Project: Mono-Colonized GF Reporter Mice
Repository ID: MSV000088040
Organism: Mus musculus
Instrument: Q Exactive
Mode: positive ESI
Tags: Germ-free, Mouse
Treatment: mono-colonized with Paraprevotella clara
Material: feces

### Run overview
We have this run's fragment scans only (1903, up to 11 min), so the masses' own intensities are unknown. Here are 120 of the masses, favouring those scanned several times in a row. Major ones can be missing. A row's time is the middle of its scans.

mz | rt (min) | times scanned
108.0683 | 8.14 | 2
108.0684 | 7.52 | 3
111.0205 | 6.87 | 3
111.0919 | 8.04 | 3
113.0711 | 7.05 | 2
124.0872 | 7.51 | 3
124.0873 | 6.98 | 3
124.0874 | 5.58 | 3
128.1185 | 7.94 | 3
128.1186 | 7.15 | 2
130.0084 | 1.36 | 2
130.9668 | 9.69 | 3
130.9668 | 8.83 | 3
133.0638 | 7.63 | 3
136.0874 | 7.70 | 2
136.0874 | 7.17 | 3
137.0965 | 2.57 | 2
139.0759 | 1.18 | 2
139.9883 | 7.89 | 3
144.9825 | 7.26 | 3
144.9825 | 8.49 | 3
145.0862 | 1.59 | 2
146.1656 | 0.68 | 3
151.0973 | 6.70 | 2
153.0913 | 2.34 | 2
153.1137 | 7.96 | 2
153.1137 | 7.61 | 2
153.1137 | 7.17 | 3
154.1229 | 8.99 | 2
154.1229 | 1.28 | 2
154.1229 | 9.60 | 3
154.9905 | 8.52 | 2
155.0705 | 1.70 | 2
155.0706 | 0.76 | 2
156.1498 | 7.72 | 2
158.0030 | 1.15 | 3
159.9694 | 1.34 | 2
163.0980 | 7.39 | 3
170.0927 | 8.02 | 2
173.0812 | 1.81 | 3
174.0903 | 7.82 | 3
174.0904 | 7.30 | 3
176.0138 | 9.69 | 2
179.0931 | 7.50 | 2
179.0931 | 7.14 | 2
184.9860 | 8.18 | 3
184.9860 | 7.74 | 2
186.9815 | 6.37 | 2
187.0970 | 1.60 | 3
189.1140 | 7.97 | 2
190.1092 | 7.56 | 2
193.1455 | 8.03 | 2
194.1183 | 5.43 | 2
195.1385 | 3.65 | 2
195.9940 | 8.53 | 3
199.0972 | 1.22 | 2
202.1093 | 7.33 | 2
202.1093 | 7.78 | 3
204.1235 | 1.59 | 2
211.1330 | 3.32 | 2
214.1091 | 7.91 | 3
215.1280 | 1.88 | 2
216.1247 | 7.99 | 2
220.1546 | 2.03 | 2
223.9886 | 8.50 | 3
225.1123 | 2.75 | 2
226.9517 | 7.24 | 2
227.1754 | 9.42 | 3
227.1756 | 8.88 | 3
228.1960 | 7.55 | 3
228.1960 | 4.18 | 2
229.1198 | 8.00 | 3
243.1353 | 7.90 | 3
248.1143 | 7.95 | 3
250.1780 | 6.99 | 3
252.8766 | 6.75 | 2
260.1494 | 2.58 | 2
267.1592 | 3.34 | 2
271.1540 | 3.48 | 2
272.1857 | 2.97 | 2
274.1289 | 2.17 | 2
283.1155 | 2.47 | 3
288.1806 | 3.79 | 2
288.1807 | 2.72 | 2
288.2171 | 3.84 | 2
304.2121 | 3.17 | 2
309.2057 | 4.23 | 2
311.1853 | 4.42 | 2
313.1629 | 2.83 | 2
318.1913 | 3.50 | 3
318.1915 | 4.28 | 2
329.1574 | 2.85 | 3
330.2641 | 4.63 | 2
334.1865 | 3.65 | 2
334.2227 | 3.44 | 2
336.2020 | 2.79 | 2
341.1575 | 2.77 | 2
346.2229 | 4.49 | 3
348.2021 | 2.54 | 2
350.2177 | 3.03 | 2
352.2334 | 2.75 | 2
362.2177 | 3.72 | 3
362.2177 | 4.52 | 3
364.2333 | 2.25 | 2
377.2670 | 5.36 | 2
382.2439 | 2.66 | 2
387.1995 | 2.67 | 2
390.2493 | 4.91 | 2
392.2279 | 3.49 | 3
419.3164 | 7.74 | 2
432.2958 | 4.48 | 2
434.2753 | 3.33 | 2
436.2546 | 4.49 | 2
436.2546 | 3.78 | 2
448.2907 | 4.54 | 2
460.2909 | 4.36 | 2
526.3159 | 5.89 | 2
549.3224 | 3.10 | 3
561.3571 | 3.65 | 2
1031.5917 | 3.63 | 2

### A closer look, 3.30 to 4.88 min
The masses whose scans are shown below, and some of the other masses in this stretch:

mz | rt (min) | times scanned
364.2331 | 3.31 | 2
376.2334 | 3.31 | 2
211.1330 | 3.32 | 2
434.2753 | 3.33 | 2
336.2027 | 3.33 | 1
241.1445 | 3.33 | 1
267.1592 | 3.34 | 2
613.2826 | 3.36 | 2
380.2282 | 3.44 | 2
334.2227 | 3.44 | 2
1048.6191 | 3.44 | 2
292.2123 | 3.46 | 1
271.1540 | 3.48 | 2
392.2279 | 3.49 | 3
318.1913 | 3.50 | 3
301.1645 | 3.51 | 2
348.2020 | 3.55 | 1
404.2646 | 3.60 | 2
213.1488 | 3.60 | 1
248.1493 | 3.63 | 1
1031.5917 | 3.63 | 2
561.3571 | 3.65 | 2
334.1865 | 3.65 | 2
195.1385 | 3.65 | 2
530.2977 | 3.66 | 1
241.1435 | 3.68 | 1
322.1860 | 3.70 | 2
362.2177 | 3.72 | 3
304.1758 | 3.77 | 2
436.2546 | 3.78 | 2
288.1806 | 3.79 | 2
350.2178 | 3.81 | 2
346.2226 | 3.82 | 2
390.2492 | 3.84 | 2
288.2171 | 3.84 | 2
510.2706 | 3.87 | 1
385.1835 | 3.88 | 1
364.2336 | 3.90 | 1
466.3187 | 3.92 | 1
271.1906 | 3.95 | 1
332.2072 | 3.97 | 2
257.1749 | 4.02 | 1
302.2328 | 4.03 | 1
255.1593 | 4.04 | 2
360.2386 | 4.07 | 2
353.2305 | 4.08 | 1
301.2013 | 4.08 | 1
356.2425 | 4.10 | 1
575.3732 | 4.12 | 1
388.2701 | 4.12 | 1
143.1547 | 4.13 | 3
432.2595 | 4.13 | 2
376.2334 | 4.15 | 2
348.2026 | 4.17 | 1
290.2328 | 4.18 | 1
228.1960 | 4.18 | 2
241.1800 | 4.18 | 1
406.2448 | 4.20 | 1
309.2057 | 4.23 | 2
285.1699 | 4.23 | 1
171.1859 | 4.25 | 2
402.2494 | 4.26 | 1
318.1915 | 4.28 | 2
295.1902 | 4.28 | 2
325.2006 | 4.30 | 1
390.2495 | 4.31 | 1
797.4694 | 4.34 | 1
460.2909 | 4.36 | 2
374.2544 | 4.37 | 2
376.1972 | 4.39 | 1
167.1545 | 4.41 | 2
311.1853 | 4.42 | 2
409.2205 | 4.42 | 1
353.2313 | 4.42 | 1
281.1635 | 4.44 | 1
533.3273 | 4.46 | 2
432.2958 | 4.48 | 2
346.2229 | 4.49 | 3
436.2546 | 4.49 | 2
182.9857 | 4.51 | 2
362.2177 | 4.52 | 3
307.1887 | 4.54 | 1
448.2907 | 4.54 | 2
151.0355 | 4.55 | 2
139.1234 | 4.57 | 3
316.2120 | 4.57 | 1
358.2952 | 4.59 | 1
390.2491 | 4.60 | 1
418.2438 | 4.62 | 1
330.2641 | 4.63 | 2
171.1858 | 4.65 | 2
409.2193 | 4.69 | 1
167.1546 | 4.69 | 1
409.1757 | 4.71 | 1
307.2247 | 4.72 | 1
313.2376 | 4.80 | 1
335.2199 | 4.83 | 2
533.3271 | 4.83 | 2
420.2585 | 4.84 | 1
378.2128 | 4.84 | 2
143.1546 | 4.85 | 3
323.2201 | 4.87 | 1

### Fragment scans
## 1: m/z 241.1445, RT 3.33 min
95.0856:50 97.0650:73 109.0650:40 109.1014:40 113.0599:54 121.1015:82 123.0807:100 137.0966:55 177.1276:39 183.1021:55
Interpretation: Ion C13H21O4+, likely [M+H]+ of C13H20O4; structure open.
Peak formulas, by exact mass: 95.0856 = C7H11+; 97.0650 = C6H9O+; 109.0650 = C7H9O+; 109.1014 = C8H13+; 113.0599 = C6H9O2+; 137.0966 = C9H13O+; 177.1276 = C12H17O+ (CH2O2 + H2O lost); 183.1021 = C10H15O3+ (C3H6O lost)

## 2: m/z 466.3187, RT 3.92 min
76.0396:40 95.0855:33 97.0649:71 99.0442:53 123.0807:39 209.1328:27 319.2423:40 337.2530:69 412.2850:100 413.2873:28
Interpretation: Tentatively glycocholic acid, CC(CCC(=O)NCC(=O)O)C1CCC2C3C(O)CC4CC(O)CCC4(C)C3CC(O)C12C (C26H43NO6, [M+H]+). A better scan would help confirm this.
Ranked candidates for C26H43NO6 [M+H]+: glycocholic acid, CC(CCC(=O)NCC(=O)O)C1CCC2C3C(O)CC4CC(O)CCC4(C)C3CC(O)C12C: 0.62; CC(CCC(=O)NCC(=O)O)C1CCC2C3(O)CCC4CC(O)CCC4(C)C3CC(O)C12C: 0.05; not listed: 0.33
Peak formulas, by exact mass: 76.0396 = C2H6NO2+; 95.0855 = C7H11+; 97.0649 = C6H9O+; 99.0442 = C5H7O2+; 209.1328 = C16H17+; 319.2423 = C24H31+; 337.2530 = C24H33O+; 412.2850 = C26H38NO3+ (3 H2O lost)

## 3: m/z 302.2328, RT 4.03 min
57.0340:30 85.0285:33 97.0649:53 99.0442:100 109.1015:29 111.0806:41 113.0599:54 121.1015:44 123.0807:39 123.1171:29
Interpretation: Tentative composition C16H32NO4+.
Peak formulas, by exact mass: 57.0340 = C3H5O+; 85.0285 = C4H5O2+; 97.0649 = C6H9O+; 99.0442 = C5H7O2+; 109.1015 = C8H13+; 111.0806 = C7H11O+; 113.0599 = C6H9O2+; 123.1171 = C9H15+

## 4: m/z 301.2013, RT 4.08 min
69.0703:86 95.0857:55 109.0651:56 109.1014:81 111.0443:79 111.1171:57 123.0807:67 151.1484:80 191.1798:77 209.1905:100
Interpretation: Ion C16H29O5+, likely [M+H]+ of C16H28O5; structure open.
Peak formulas, by exact mass: 69.0703 = C5H9+; 95.0857 = C7H11+; 109.0651 = C7H9O+; 109.1014 = C8H13+; 111.0443 = C6H7O2+; 111.1171 = C8H15+; 151.1484 = C11H19+; 191.1798 = C14H23+; 209.1905 = C14H25O+ (C2H4O4 lost)

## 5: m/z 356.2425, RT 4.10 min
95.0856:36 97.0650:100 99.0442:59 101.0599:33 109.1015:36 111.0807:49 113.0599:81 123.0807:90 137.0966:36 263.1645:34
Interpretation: Composition C19H34NO5+; not identified further.
Peak formulas, by exact mass: 95.0856 = C7H11+; 97.0650 = C6H9O+; 99.0442 = C5H7O2+; 101.0599 = C5H9O2+; 109.1015 = C8H13+; 111.0807 = C7H11O+; 113.0599 = C6H9O2+; 137.0966 = C9H13O+; 263.1645 = C16H23O3+

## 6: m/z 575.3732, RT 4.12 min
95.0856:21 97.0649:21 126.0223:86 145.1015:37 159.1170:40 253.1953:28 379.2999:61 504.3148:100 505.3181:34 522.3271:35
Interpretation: [M+NH4]+ of C29H51NO7S; a weak lead is CC(CCCC(C)C1CCC2C3C(O)CC4CC(O)CCC4(C)C3CC(O)C12C)C(=O)NCCS(=O)(=O)O or something close to it. Class: Steroids and steroid derivatives.
Ranked candidates for C29H51NO7S [M+NH4]+: CC(CCCC(C)C1CCC2C3C(O)CC4CC(O)CCC4(C)C3CC(O)C12C)C(=O)NCCS(=O)(=O)O: 0.25; not listed: 0.75
Peak formulas, by exact mass: 95.0856 = C7H11+; 97.0649 = C6H9O+; 126.0223 = C2H8NO3S+; 145.1015 = C11H13+; 159.1170 = C12H15+; 253.1953 = C19H25+; 504.3148 = C29H46NO4S+; 522.3271 = C29H48NO5S+ (2 H2O + NH3 lost)

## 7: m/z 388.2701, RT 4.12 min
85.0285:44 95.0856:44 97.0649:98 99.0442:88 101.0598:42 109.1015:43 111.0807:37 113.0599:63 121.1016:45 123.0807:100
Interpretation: Composition C20H38NO6+; not identified further.
Peak formulas, by exact mass: 85.0285 = C4H5O2+; 95.0856 = C7H11+; 97.0649 = C6H9O+; 99.0442 = C5H7O2+; 101.0598 = C5H9O2+; 109.1015 = C8H13+; 111.0807 = C7H11O+; 113.0599 = C6H9O2+

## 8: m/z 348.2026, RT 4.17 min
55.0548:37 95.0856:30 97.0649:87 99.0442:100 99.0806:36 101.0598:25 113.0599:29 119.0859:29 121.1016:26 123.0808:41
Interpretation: Ion C16H30NO7+, likely [M+NH4]+ of C16H26O7; structure open. A better scan would help confirm this.
Peak formulas, by exact mass: 55.0548 = C4H7+; 95.0856 = C7H11+; 97.0649 = C6H9O+; 99.0442 = C5H7O2+; 99.0806 = C6H11O+; 101.0598 = C5H9O2+; 113.0599 = C6H9O2+; 119.0859 = C9H11+

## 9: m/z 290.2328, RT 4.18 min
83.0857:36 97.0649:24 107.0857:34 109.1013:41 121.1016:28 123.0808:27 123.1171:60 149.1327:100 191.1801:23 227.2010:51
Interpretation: Ion C15H32NO4+, likely [M+NH4]+ of C15H28O4; structure open.
Peak formulas, by exact mass: 83.0857 = C6H11+; 97.0649 = C6H9O+; 107.0857 = C8H11+; 109.1013 = C8H13+; 123.1171 = C9H15+; 149.1327 = C11H17+; 191.1801 = C14H23+; 227.2010 = C14H27O2+ (CH5NO2 lost)

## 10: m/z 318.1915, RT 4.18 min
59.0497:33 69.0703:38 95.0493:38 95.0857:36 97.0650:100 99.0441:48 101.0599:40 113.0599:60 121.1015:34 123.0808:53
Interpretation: Ion C15H28NO6+, likely [M+NH4]+ of C15H24O6; structure open.
Peak formulas, by exact mass: 59.0497 = C3H7O+; 69.0703 = C5H9+; 95.0493 = C6H7O+; 95.0857 = C7H11+; 97.0650 = C6H9O+; 99.0441 = C5H7O2+; 101.0599 = C5H9O2+; 113.0599 = C6H9O2+

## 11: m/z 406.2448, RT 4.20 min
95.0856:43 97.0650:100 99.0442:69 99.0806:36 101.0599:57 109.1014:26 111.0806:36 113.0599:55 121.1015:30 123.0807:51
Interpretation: Ion C19H36NO8+, likely [M+NH4]+ of C19H32O8; structure open.
Peak formulas, by exact mass: 95.0856 = C7H11+; 97.0650 = C6H9O+; 99.0442 = C5H7O2+; 99.0806 = C6H11O+; 101.0599 = C5H9O2+; 109.1014 = C8H13+; 111.0806 = C7H11O+; 113.0599 = C6H9O2+

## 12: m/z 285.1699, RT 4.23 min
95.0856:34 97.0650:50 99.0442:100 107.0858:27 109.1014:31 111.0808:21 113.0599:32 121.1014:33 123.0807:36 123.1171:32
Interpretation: Ion C15H25O5+, likely [M+H]+ of C15H24O5; structure open.
Peak formulas, by exact mass: 95.0856 = C7H11+; 97.0650 = C6H9O+; 99.0442 = C5H7O2+; 107.0858 = C8H11+; 109.1014 = C8H13+; 111.0808 = C7H11O+; 113.0599 = C6H9O2+; 123.1171 = C9H15+

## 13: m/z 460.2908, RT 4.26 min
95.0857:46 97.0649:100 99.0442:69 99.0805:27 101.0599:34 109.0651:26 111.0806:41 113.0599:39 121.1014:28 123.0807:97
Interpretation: Tentative composition C23H42NO8+.
Peak formulas, by exact mass: 95.0857 = C7H11+; 97.0649 = C6H9O+; 99.0442 = C5H7O2+; 99.0805 = C6H11O+; 101.0599 = C5H9O2+; 109.0651 = C7H9O+; 111.0806 = C7H11O+; 113.0599 = C6H9O2+

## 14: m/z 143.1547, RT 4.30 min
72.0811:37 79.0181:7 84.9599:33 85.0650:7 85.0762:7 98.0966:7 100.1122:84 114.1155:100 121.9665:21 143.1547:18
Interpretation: Ion C8H19N2+, likely [M+H]+ of C8H18N2; structure open.
Peak formulas, by exact mass: 72.0811 = C4H10N+ (C4H9N lost); 85.0762 = C4H9N2+ (C4H10 lost); 98.0966 = C6H12N+ (C2H7N lost); 100.1122 = C6H14N+ (C2H5N lost); 143.1547 = C8H19N2+ (precursor)

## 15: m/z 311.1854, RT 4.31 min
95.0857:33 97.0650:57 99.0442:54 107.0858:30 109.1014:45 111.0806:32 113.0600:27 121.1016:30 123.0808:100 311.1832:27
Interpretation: Ion C17H27O5+, likely [M+H]+ of C17H26O5; structure open. A better scan would help confirm this.
Peak formulas, by exact mass: 95.0857 = C7H11+; 97.0650 = C6H9O+; 99.0442 = C5H7O2+; 107.0858 = C8H11+; 109.1014 = C8H13+; 111.0806 = C7H11O+; 113.0600 = C6H9O2+; 311.1832 = C17H27O5+ (precursor)

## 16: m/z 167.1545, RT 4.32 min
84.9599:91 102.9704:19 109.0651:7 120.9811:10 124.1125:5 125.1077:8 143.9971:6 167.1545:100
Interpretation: Tentative composition C10H19N2+. The call may need more than this one scan. Much of the strong signal is not assigned to this ion.

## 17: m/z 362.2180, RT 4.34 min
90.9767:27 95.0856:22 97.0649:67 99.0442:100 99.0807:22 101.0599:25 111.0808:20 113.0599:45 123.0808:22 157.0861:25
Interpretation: Ion C17H32NO7+, likely [M+NH4]+ of C17H28O7; structure open.
Peak formulas, by exact mass: 95.0856 = C7H11+; 97.0649 = C6H9O+; 99.0442 = C5H7O2+; 99.0807 = C6H11O+; 101.0599 = C5H9O2+; 111.0808 = C7H11O+; 113.0599 = C6H9O2+; 157.0861 = C8H13O3+

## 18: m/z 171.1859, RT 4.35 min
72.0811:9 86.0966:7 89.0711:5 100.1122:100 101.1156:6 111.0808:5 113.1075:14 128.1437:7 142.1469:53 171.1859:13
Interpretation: Ion C10H23N2+, likely [M+H]+ of C10H22N2; structure open.
Ranked candidates for C10H22N2 [M+H]+: N,N,N',N'-tetraethylethene-1,2-diamine, CCN(C=CN(CC)CC)CC: 0.17; not listed: 0.83
Peak formulas, by exact mass: 72.0811 = C4H10N+ (C6H13N lost); 86.0966 = C5H12N+ (C5H11N lost); 100.1122 = C6H14N+ (C4H9N lost); 113.1075 = C6H13N2+ (C4H10 lost); 128.1437 = C8H18N+ (C2H5N lost); 171.1859 = C10H23N2+ (precursor)

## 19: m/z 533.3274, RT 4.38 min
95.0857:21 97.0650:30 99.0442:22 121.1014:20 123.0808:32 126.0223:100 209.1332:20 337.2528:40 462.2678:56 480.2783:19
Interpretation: Likely Taurocholic acid, CC(CCC(=O)NCCS(=O)(=O)O)C1CCC2C3C(O)CC4CC(O)CCC4(C)C3CC(O)C12C or a close isomer (C26H45NO7S, [M+NH4]+).
Peak formulas, by exact mass: 95.0857 = C7H11+; 97.0650 = C6H9O+; 99.0442 = C5H7O2+; 126.0223 = C2H8NO3S+; 462.2678 = C26H40NO4S+; 480.2783 = C26H42NO5S+ (2 H2O + NH3 lost)

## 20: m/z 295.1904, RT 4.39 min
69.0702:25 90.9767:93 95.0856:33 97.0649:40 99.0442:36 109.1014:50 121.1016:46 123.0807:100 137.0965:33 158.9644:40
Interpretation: Tentative composition C17H27O4+.
Peak formulas, by exact mass: 69.0702 = C5H9+; 95.0856 = C7H11+; 97.0649 = C6H9O+; 99.0442 = C5H7O2+; 109.1014 = C8H13+; 137.0965 = C9H13O+

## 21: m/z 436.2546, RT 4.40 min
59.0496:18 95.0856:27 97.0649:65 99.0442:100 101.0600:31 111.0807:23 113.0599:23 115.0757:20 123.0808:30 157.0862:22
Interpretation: Ion C20H38NO9+, likely [M+NH4]+ of C20H34O9; structure open.
Peak formulas, by exact mass: 59.0496 = C3H7O+; 95.0856 = C7H11+; 97.0649 = C6H9O+; 99.0442 = C5H7O2+; 101.0600 = C5H9O2+; 111.0807 = C7H11O+; 113.0599 = C6H9O2+; 115.0757 = C6H11O2+; 157.0862 = C8H13O3+

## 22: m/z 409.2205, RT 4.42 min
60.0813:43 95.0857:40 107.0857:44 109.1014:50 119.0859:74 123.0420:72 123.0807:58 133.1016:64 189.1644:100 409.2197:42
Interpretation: Tentative composition C20H34NaO7+.
Peak formulas, by exact mass: 95.0857 = C7H11+; 107.0857 = C8H11+; 109.1014 = C8H13+; 119.0859 = C9H11+; 123.0420 = C5H8NaO2+; 133.1016 = C10H13+; 189.1644 = C14H21+; 409.2197 = C20H34NaO7+ (precursor)

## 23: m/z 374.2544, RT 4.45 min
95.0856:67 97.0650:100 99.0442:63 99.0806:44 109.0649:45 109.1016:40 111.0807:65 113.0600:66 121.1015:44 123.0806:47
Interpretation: Ion C19H36NO6+, likely [M+NH4]+ of C19H32O6; structure open.
Peak formulas, by exact mass: 95.0856 = C7H11+; 97.0650 = C6H9O+; 99.0442 = C5H7O2+; 99.0806 = C6H11O+; 109.0649 = C7H9O+; 109.1016 = C8H13+; 111.0807 = C7H11O+; 113.0600 = C6H9O2+

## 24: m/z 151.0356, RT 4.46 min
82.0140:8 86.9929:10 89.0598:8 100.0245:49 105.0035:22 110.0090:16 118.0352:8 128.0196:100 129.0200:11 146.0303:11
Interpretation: Probably not a sample metabolite as such: magnesium adduct ion, MgC5H7N2O2+.

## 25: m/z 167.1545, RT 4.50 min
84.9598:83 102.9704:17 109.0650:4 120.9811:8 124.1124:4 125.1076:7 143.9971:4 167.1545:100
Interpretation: Tentative composition C10H19N2+. The call may need more than this one scan.

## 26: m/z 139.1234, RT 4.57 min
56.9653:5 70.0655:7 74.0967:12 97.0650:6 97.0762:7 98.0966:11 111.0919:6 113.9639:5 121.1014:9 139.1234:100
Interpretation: Tentative composition C8H15N2+. The call may need more than this one scan.
Peak formulas, by exact mass: 70.0655 = C4H8N+ (C4H7N lost); 74.0967 = C4H12N+ (C4H3N lost); 97.0762 = C5H9N2+ (C3H6 lost); 98.0966 = C6H12N+ (C2H3N lost); 111.0919 = C6H11N2+ (C2H4 lost); 139.1234 = C8H15N2+ (precursor)

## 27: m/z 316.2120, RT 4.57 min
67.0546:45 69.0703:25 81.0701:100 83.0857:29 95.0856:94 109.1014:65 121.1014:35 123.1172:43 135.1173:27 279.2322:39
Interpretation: Ion C16H30NO5+, likely [M+NH4]+ of C16H26O5; structure open.
Peak formulas, by exact mass: 67.0546 = C5H7+; 69.0703 = C5H9+; 81.0701 = C6H9+; 83.0857 = C6H11+; 95.0856 = C7H11+; 109.1014 = C8H13+; 123.1172 = C9H15+; 135.1173 = C10H15+

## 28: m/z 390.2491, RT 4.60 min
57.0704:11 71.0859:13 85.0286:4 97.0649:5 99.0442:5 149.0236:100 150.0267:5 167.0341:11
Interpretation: Tentative composition C19H36NO7+. A better scan would help confirm this.
Peak formulas, by exact mass: 57.0704 = C4H9+; 71.0859 = C5H11+; 85.0286 = C4H5O2+; 97.0649 = C6H9O+; 99.0442 = C5H7O2+; 149.0236 = C8H5O3+; 167.0341 = C8H7O4+

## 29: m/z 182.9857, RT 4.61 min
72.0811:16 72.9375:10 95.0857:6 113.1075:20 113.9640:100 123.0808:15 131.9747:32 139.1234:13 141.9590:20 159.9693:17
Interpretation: Reads as inorganic or metal-containing ion.

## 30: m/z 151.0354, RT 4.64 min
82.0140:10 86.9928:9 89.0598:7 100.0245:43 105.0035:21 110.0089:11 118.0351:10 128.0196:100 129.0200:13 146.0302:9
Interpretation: Probably not a sample metabolite as such: magnesium adduct ion, MgC5H7N2O2+.

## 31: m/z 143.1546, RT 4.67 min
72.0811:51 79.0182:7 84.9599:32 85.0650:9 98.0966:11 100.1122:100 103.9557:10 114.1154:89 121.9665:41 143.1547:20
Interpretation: Tentative composition C8H19N2+.
Peak formulas, by exact mass: 72.0811 = C4H10N+ (C4H9N lost); 98.0966 = C6H12N+ (C2H7N lost); 100.1122 = C6H14N+ (C2H5N lost); 143.1547 = C8H19N2+ (precursor)

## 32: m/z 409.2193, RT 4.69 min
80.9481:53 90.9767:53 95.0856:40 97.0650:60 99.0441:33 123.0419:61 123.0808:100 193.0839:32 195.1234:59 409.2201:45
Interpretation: Low-mass fragments fit 99.0441 C5H7O2+, 97.0650 C6H9O+, 95.0856 C7H11+.

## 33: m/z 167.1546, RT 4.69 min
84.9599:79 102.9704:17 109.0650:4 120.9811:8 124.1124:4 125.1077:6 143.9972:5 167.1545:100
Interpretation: Tentative composition C10H19N2+. The call may need more than this one scan.

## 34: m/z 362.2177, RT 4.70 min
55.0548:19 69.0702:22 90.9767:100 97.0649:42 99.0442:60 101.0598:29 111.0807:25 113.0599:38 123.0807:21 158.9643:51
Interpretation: Ion C17H32NO7+, likely [M+NH4]+ of C17H28O7; structure open.
Peak formulas, by exact mass: 55.0548 = C4H7+; 69.0702 = C5H9+; 97.0649 = C6H9O+; 99.0442 = C5H7O2+; 101.0598 = C5H9O2+; 111.0807 = C7H11O+; 113.0599 = C6H9O2+

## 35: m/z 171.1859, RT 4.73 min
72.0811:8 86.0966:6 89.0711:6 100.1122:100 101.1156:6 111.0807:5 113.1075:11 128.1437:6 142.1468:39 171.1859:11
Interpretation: Ion C10H23N2+, likely [M+H]+ of C10H22N2; structure open.
Ranked candidates for C10H22N2 [M+H]+: N,N,N',N'-tetraethylethene-1,2-diamine, CCN(C=CN(CC)CC)CC: 0.17; not listed: 0.83
Peak formulas, by exact mass: 72.0811 = C4H10N+ (C6H13N lost); 86.0966 = C5H12N+ (C5H11N lost); 100.1122 = C6H14N+ (C4H9N lost); 113.1075 = C6H13N2+ (C4H10 lost); 128.1437 = C8H18N+ (C2H5N lost); 171.1859 = C10H23N2+ (precursor)

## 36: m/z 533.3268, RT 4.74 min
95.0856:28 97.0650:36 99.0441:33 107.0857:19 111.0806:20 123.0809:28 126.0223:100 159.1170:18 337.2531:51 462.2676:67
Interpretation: Likely Taurocholic acid, CC(CCC(=O)NCCS(=O)(=O)O)C1CCC2C3C(O)CC4CC(O)CCC4(C)C3CC(O)C12C or a close isomer (C26H45NO7S, [M+NH4]+).
Peak formulas, by exact mass: 95.0856 = C7H11+; 97.0650 = C6H9O+; 99.0441 = C5H7O2+; 107.0857 = C8H11+; 111.0806 = C7H11O+; 126.0223 = C2H8NO3S+; 159.1170 = C12H15+; 462.2676 = C26H40NO4S+

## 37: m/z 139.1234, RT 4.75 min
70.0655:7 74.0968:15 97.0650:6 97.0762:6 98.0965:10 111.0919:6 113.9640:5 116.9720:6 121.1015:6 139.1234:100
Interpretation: Tentative composition C8H15N2+. The call may need more than this one scan.
Peak formulas, by exact mass: 70.0655 = C4H8N+ (C4H7N lost); 74.0968 = C4H12N+ (C4H3N lost); 97.0762 = C5H9N2+ (C3H6 lost); 98.0965 = C6H12N+ (C2H3N lost); 111.0919 = C6H11N2+ (C2H4 lost); 139.1234 = C8H15N2+ (precursor)

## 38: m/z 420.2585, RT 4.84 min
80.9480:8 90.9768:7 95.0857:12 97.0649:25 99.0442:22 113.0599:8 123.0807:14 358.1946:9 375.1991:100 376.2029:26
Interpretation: Tentative composition C20H38NO8+. A better scan would help confirm this.

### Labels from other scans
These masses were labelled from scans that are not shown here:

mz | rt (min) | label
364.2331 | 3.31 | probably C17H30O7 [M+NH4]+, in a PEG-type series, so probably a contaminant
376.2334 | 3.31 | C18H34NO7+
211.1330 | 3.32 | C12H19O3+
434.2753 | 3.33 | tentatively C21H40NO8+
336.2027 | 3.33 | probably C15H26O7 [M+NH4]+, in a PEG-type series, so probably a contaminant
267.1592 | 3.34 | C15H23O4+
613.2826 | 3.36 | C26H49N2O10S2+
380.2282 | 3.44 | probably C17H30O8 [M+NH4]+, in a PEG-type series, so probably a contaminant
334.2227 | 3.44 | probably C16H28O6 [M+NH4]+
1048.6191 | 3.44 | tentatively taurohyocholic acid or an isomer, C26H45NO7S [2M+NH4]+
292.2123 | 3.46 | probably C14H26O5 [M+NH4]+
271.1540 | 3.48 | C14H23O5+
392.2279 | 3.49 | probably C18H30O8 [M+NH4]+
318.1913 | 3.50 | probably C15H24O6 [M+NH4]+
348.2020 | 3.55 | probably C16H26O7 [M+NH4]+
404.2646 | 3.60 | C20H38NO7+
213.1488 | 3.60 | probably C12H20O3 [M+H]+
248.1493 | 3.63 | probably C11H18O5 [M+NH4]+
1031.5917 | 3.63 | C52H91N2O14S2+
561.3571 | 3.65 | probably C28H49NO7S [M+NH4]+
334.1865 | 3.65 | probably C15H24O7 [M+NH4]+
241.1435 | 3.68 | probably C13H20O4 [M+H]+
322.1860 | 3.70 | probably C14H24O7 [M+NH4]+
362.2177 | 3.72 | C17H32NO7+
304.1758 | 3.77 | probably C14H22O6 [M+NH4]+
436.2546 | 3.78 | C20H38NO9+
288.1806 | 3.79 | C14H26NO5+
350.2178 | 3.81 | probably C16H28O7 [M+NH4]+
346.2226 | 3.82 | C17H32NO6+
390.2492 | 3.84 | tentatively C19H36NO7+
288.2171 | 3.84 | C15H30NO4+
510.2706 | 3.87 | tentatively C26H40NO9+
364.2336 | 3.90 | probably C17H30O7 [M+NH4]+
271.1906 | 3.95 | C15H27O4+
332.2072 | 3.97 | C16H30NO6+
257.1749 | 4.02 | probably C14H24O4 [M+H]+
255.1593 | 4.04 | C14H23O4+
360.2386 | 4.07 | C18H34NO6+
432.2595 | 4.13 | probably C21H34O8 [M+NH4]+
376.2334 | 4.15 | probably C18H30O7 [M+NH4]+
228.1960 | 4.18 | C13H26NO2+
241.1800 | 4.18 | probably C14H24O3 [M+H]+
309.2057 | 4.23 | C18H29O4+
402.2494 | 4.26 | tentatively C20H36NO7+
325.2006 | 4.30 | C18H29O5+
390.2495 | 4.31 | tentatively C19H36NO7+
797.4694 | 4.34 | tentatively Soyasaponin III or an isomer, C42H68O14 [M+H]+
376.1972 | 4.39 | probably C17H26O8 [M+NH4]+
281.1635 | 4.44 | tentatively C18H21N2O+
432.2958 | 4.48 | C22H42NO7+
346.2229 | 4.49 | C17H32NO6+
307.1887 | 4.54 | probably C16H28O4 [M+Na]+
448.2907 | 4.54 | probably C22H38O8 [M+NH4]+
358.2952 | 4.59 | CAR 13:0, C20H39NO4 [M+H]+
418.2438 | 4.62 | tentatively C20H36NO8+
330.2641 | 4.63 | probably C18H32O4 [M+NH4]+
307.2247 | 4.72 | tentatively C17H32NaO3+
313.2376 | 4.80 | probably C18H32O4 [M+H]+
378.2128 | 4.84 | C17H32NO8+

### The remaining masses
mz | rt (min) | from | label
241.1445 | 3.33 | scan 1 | probably C13H20O4 [M+H]+
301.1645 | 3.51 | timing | probably [M+H]+ of the molecule that gives 318.1913 (C15H24O6)
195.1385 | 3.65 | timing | probably [M+H-H2O]+ of the molecule that gives 213.1488 (C12H20O3)
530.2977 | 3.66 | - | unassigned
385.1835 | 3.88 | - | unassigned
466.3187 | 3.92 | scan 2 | tentatively glycocholic acid, C26H43NO6 [M+H]+
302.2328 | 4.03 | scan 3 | tentatively C16H32NO4+
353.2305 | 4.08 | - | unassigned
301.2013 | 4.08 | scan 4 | probably C16H28O5 [M+H]+
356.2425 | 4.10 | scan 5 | C19H34NO5+
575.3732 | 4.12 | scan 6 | tentatively CC(CCCC(C)C1CCC2C3C(O)CC4CC(O)CCC4(C)C3CC(O)C12C)C(=O)NCCS(=O)(=O)O or an isomer, C29H51NO7S [M+NH4]+
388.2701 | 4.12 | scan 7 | C20H38NO6+
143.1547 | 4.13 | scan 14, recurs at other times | probably C8H18N2 [M+H]+ (perhaps background, or a peak's tail)
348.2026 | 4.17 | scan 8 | probably C16H26O7 [M+NH4]+
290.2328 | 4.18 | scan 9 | probably C15H28O4 [M+NH4]+
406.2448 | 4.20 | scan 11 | probably C19H32O8 [M+NH4]+
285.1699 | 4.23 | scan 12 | probably C15H24O5 [M+H]+
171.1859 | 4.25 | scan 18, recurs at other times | probably C10H22N2 [M+H]+ (perhaps background, or a peak's tail)
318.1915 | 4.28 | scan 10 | probably C15H24O6 [M+NH4]+
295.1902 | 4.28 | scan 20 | tentatively C17H27O4+
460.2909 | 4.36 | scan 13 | tentatively C23H42NO8+
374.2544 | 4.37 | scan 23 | probably C19H32O6 [M+NH4]+
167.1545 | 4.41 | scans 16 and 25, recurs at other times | tentatively C10H19N2+ (the spectrum may be mixed) (perhaps background, or a peak's tail)
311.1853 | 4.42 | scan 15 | probably C17H26O5 [M+H]+
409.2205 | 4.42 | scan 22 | tentatively C20H34NaO7+
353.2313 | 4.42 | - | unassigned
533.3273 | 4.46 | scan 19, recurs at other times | likely Taurocholic acid or an isomer, C26H45NO7S [M+NH4]+ (perhaps background, or a peak's tail)
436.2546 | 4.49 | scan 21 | probably C20H34O9 [M+NH4]+
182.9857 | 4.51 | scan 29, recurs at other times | probably an inorganic or metal-containing ion (perhaps background, or a peak's tail)
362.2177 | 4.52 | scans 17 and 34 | probably C17H28O7 [M+NH4]+
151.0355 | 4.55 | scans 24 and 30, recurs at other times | probably a magnesium adduct ion (perhaps background, or a peak's tail)
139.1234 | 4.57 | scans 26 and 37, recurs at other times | tentatively C8H15N2+ (perhaps background, or a peak's tail)
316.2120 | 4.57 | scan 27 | probably C16H26O5 [M+NH4]+
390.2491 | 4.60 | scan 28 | tentatively C19H36NO7+
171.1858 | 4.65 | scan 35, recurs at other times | probably C10H22N2 [M+H]+ (perhaps background, or a peak's tail)
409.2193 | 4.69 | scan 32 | unassigned
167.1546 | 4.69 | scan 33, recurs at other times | tentatively C10H19N2+ (perhaps background, or a peak's tail)
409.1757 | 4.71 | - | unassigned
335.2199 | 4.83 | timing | probably [M+Na]+ of the molecule that gives 313.2376 (C18H32O4)
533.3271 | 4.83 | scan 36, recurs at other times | likely Taurocholic acid or an isomer, C26H45NO7S [M+NH4]+ (perhaps background, or a peak's tail)
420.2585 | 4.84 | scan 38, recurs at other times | tentatively C20H38NO8+ (perhaps background, or a peak's tail)
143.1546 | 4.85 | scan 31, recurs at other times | tentatively C8H19N2+ (perhaps background, or a peak's tail)
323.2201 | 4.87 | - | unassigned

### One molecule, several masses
- At 3.50 min, 2 masses probably come from one molecule, C15H24O6: 318.1913 [M+NH4]+ and 301.1645 [M+H]+.
- At 3.60 min, 2 masses probably come from one molecule, C12H20O3: 213.1488 [M+H]+ and 195.1385 [M+H-H2O]+.
- At 4.80 min, 2 masses probably come from one molecule, C18H32O4: 313.2376 [M+H]+ and 335.2199 [M+Na]+.